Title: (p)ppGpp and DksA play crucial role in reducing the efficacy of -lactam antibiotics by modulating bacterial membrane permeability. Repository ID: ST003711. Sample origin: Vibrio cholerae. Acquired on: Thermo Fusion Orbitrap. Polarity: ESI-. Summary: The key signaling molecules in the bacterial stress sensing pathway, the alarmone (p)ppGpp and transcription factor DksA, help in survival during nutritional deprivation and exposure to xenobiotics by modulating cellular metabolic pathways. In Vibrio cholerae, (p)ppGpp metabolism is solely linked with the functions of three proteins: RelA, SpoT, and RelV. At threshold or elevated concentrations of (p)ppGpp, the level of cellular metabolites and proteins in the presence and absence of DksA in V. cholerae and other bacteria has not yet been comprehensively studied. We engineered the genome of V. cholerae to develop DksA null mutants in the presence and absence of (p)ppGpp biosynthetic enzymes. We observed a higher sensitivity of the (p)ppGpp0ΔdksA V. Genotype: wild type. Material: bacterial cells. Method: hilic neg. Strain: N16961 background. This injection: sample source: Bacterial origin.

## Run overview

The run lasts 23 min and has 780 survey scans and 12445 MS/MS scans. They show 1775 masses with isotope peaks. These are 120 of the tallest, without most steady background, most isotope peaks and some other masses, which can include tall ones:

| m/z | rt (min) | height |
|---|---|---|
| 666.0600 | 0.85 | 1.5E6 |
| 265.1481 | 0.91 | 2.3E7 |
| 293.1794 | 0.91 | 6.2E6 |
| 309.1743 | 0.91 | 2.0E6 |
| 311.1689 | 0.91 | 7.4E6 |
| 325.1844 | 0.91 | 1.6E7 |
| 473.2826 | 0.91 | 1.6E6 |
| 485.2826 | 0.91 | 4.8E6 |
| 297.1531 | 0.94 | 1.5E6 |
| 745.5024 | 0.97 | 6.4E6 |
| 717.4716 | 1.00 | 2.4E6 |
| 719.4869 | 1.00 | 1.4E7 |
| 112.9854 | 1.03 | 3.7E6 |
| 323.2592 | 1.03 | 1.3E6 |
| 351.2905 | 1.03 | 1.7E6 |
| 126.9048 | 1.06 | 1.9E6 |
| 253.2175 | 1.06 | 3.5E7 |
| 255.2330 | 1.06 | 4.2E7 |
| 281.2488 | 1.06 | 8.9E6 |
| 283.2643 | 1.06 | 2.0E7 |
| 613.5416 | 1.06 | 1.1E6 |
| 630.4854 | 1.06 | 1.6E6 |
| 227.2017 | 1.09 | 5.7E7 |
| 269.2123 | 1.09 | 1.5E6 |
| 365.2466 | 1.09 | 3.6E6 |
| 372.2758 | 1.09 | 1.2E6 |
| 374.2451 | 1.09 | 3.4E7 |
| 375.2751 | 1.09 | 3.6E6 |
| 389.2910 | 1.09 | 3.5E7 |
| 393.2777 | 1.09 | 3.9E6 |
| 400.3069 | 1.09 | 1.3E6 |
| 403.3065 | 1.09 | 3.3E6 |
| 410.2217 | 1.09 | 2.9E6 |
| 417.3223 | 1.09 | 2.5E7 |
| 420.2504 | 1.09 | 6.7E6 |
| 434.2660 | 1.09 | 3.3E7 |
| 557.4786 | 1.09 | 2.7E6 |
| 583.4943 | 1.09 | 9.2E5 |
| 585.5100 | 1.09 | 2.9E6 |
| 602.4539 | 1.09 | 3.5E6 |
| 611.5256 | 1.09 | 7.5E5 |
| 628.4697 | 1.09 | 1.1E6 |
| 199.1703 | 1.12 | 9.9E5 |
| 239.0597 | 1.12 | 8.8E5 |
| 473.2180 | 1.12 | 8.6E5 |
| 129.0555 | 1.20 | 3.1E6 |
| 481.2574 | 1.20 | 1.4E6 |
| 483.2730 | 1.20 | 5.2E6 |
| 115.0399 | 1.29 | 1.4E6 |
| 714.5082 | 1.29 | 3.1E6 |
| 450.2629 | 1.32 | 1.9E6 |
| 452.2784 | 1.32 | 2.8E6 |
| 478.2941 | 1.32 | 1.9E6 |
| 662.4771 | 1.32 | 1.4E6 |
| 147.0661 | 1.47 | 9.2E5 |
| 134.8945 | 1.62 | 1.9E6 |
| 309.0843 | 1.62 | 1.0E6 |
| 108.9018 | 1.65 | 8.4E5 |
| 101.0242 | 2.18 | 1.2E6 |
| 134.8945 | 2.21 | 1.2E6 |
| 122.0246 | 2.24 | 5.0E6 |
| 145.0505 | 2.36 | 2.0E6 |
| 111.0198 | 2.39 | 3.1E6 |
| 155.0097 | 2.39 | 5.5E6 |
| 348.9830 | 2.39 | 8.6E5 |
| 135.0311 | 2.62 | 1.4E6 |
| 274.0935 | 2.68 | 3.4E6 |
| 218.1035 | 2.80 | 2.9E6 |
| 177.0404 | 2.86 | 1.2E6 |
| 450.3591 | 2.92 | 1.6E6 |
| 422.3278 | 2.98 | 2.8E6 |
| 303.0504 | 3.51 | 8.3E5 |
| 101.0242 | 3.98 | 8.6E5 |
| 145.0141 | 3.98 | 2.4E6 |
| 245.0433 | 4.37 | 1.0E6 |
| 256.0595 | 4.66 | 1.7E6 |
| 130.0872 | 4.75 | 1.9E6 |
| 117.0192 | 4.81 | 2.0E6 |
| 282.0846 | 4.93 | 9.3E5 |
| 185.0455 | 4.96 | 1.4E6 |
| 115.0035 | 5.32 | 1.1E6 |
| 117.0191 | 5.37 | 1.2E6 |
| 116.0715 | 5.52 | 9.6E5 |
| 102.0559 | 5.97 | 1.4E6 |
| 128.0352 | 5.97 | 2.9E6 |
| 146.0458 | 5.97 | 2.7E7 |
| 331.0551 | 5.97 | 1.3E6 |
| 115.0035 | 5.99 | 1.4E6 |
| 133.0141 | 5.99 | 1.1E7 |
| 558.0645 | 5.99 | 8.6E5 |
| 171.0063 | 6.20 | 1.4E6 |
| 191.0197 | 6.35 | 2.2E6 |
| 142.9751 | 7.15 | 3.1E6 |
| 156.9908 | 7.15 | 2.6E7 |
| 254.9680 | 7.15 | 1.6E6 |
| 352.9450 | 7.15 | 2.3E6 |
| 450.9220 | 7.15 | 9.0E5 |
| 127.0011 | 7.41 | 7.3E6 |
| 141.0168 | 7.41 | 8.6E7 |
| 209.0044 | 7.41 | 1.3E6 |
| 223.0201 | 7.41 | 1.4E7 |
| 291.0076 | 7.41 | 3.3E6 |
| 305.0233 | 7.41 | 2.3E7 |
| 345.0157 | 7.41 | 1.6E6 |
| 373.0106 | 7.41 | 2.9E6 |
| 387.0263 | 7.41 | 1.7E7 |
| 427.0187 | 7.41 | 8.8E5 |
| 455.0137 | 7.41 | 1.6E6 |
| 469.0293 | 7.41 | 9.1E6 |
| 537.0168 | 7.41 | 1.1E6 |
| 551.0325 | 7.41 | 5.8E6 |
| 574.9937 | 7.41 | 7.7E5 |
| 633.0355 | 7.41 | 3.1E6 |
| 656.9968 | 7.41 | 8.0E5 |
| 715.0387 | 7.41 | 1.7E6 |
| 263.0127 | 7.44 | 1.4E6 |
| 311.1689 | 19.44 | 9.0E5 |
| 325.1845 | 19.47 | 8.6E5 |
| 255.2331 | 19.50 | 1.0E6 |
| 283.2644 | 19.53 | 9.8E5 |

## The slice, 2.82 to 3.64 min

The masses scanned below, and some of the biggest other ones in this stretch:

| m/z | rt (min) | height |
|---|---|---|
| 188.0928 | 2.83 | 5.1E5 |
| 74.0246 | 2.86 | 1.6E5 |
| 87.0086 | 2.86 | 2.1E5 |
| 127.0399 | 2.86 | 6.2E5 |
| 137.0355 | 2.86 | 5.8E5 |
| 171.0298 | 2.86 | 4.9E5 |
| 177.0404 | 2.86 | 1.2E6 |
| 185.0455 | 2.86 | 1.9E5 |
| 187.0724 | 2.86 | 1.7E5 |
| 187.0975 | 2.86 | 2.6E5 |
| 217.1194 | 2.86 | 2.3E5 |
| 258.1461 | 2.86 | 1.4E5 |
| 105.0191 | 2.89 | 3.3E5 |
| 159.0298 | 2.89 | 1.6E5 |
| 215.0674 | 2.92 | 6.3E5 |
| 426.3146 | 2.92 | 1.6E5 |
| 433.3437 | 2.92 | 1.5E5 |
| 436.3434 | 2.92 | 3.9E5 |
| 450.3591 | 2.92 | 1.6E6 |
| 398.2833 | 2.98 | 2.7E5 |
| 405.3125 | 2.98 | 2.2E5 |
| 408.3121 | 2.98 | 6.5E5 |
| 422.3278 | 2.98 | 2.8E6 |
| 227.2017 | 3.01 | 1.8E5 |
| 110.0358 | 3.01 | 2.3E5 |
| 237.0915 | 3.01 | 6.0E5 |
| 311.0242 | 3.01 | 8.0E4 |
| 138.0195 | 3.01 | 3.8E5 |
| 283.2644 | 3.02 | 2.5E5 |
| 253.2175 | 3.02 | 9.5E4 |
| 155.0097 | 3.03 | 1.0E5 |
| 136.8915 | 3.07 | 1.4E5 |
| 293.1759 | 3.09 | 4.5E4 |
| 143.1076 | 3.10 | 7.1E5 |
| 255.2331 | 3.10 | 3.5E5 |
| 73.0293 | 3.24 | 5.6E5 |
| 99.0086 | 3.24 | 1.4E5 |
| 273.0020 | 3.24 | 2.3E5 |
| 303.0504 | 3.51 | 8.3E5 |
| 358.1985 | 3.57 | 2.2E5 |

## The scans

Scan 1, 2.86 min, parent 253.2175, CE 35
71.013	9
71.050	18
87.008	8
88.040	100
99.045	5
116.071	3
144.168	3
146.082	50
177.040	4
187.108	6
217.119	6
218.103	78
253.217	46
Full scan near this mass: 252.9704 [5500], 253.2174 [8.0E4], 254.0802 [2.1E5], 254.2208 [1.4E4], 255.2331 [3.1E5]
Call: Ion formula C16H29O2-; adduct and structure open. Some main peaks are unassigned, so the spectrum may be mixed.

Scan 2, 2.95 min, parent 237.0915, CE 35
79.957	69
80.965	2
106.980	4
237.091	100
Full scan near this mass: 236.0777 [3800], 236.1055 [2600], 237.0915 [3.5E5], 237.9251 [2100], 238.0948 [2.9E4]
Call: C8H18N2O4S, seen as [M-H]-; assigned to 4-(2-Hydroxyethyl)-1-piperazineethanesulfonic acid, O=S(=O)(O)CCN1CCN(CCO)CC1.
Structure candidates for C8H18N2O4S [M-H]-, most likely first: 4-(2-Hydroxyethyl)-1-piperazineethanesulfonic acid, O=S(=O)(O)CCN1CCN(CCO)CC1, p=0.94 | other, p=0.06
Annotated peaks: 237.091 precursor | 106.980 C2H3O3S- (C6H14N2O lost)

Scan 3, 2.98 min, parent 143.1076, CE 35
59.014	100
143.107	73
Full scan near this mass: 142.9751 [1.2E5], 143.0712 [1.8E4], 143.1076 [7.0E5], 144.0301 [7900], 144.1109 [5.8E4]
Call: C8H15O2-; most likely C8H16O2 as [M-H]-. No structure assigned.
Structure candidates for C8H16O2 [M-H]-, most likely first: Hexyl acetate, CCCCCCOC(C)=O, p=0.23 | other, p=0.77
Annotated peaks: 143.107 precursor | 59.014 C2H3O2- (C6H12 lost)

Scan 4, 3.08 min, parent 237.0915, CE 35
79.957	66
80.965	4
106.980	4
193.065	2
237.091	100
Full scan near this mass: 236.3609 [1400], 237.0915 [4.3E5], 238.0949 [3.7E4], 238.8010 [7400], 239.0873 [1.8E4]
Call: Level 2: 4-(2-Hydroxyethyl)-1-piperazineethanesulfonic acid | C8H18N2O4S | [M-H]- | O=S(=O)(O)CCN1CCN(CCO)CC1.
Annotated peaks: 237.091 precursor | 193.065 C6H13N2O3S- (C2H4O lost) | 106.980 C2H3O3S- (C6H14N2O lost) | 80.965 HO3S- (C8H16N2O lost)

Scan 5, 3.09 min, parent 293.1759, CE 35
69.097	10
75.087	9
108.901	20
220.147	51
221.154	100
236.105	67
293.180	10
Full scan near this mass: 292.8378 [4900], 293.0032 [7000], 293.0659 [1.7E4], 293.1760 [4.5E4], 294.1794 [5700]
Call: Ion formula C17H25O4-; adduct and structure open.
Annotated peaks: 236.105 C13H16O4-• | 221.154 C14H21O2- (C3H4O2 lost) | 220.147 C14H20O2-•

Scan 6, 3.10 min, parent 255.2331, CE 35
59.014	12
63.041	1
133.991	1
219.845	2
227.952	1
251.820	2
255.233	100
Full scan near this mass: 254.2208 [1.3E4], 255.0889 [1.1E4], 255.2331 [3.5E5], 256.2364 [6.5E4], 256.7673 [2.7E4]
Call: Ion formula probably C16H31O2-.
Annotated peaks: 255.233 precursor | 59.014 C2H3O2- (C14H28 lost)

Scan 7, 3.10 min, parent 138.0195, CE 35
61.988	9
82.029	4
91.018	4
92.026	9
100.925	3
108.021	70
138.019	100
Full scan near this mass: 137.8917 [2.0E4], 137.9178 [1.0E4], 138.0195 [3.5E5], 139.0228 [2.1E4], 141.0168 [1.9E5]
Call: Ion formula C6H4NO3-; adduct and structure open.

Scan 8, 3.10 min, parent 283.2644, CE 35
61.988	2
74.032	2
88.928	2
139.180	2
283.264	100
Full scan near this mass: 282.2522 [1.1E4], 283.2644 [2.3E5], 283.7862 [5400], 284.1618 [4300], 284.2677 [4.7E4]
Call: Ion formula probably C18H35O2-.

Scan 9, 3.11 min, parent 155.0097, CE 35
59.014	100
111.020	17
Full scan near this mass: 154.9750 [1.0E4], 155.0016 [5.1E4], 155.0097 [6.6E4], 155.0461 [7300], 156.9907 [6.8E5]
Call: C5H3N2O4-; most likely C5H4N2O4 as [M-H]-. No structure assigned. The spectrum may be mixed.
Structure candidates for C5H4N2O4 [M-H]-, most likely first: Orotic acid, O=C(O)c1cc(O)nc(O)n1, p=0.15 | other, p=0.85
Annotated peaks: 111.020 C4H3N2O2- (CO2 lost) | 59.014 C2H3O2- (C3N2O2 lost)

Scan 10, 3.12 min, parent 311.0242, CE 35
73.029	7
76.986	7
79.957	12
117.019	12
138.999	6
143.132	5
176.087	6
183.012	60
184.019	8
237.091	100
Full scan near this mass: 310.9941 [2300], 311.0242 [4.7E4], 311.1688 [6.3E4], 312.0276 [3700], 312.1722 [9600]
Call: No formula scored well. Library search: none. The spectrum may be mixed.

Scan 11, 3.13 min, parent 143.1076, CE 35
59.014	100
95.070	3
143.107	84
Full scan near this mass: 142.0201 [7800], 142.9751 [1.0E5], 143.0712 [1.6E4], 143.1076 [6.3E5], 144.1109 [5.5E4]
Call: C8H15O2-; most likely C8H16O2 as [M-H]-. No structure assigned.
Structure candidates for C8H16O2 [M-H]-, most likely first: Hexyl acetate, CCCCCCOC(C)=O, p=0.25 | other, p=0.75
Annotated peaks: 143.107 precursor | 59.014 C2H3O2- (C6H12 lost)

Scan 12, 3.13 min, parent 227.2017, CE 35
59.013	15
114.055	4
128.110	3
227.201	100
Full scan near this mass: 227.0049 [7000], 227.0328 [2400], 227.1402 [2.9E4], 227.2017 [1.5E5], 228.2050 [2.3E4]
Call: C14H27O2-; most likely C14H28O2 as [M-H]-. No structure assigned.
Structure candidates for C14H28O2 [M-H]-, most likely first: Dodecyl acetate, CCCCCCCCCCCCOC(C)=O, p=0.25 | other, p=0.75
Annotated peaks: 227.201 precursor | 59.013 C2H3O2- (C12H24 lost)

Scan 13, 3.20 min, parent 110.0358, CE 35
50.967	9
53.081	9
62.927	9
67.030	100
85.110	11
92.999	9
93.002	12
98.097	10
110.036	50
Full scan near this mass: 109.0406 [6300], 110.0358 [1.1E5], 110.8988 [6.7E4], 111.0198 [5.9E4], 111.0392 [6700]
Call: C4H4N3O-; most likely C4H5N3O as [M-H]-. No structure assigned. This scan alone may not settle the call.
Annotated peaks: 110.036 precursor | 67.030 C3H3N2- (HNCO lost)

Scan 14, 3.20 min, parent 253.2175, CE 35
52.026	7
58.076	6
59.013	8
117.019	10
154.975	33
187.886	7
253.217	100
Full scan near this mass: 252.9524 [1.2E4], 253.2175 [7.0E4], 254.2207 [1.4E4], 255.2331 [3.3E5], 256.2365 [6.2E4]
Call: Ion formula probably C16H29O2-.

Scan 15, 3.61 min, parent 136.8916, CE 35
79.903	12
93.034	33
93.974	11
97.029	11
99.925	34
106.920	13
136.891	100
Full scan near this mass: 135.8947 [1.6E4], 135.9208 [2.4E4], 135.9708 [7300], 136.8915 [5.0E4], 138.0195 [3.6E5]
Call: Reads as inorganic or metal-containing ion.

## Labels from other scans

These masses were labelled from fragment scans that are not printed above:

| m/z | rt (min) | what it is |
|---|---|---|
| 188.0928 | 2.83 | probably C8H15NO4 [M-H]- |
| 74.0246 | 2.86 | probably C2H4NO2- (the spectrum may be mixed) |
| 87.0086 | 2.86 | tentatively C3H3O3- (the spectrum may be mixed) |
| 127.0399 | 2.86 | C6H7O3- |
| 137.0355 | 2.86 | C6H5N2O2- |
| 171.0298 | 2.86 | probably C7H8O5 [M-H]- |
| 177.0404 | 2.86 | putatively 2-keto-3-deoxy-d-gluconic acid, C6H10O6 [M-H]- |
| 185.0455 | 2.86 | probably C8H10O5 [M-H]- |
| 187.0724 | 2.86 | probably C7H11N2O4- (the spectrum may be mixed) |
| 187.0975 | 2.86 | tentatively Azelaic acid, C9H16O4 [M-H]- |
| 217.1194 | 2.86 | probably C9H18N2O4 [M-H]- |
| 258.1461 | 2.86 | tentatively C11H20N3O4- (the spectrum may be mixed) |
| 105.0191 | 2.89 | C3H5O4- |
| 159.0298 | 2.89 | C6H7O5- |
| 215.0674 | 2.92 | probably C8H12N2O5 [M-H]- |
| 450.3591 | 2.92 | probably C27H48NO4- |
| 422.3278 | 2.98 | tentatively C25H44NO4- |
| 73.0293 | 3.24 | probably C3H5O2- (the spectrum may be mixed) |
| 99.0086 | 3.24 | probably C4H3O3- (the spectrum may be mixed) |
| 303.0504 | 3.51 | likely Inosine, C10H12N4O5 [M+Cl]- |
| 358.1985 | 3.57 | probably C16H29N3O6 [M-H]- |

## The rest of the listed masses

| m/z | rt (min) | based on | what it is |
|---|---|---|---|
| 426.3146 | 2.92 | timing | probably [M+Cl]- of the molecule that gives 450.3591 (C25H45NO2) |
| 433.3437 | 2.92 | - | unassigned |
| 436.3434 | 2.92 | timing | probably [M+HCOO]- of the molecule that gives 450.3591 (C25H45NO2) |
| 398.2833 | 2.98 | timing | probably [M+Cl]- of the molecule that gives 422.3278 (tentatively C23H41NO2) |
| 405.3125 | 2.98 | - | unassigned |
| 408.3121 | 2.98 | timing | probably [M+HCOO]- of the molecule that gives 422.3278 (tentatively C23H41NO2) |
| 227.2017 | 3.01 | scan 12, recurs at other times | probably C14H28O2 [M-H]- (perhaps background, or a peak's tail) |
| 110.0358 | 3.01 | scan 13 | probably C4H5N3O [M-H]- |
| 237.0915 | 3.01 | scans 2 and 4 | 4-(2-Hydroxyethyl)-1-piperazineethanesulfonic acid, C8H18N2O4S [M-H]-, usually a lab contaminant |
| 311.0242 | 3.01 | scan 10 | unassigned |
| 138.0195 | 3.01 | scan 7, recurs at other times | probably C6H4NO3- (perhaps background, or a peak's tail) |
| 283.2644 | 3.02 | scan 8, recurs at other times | tentatively C18H35O2- (perhaps background, or a peak's tail) |
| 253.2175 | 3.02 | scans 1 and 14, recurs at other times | probably C16H29O2- (the spectrum may be mixed) (perhaps background, or a peak's tail) |
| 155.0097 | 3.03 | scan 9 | probably C5H4N2O4 [M-H]- (the spectrum may be mixed) |
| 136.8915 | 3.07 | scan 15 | probably an inorganic or metal-containing ion |
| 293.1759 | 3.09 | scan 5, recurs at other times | C17H25O4- (perhaps background, or a peak's tail) |
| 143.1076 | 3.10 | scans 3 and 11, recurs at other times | probably C8H16O2 [M-H]- (perhaps background, or a peak's tail) |
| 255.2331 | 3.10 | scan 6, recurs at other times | tentatively C16H31O2- (perhaps background, or a peak's tail) |
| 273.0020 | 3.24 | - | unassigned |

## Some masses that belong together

- At 2.92 min, 3 masses probably come from one molecule, C25H45NO2: 450.3591 [M+CH3COO]-, 436.3434 [M+HCOO]- and 426.3146 [M+Cl]-.
- At 2.98 min, 3 masses probably come from one molecule, C23H41NO2: 422.3278 [M+CH3COO]-, 408.3121 [M+HCOO]- and 398.2833 [M+Cl]-.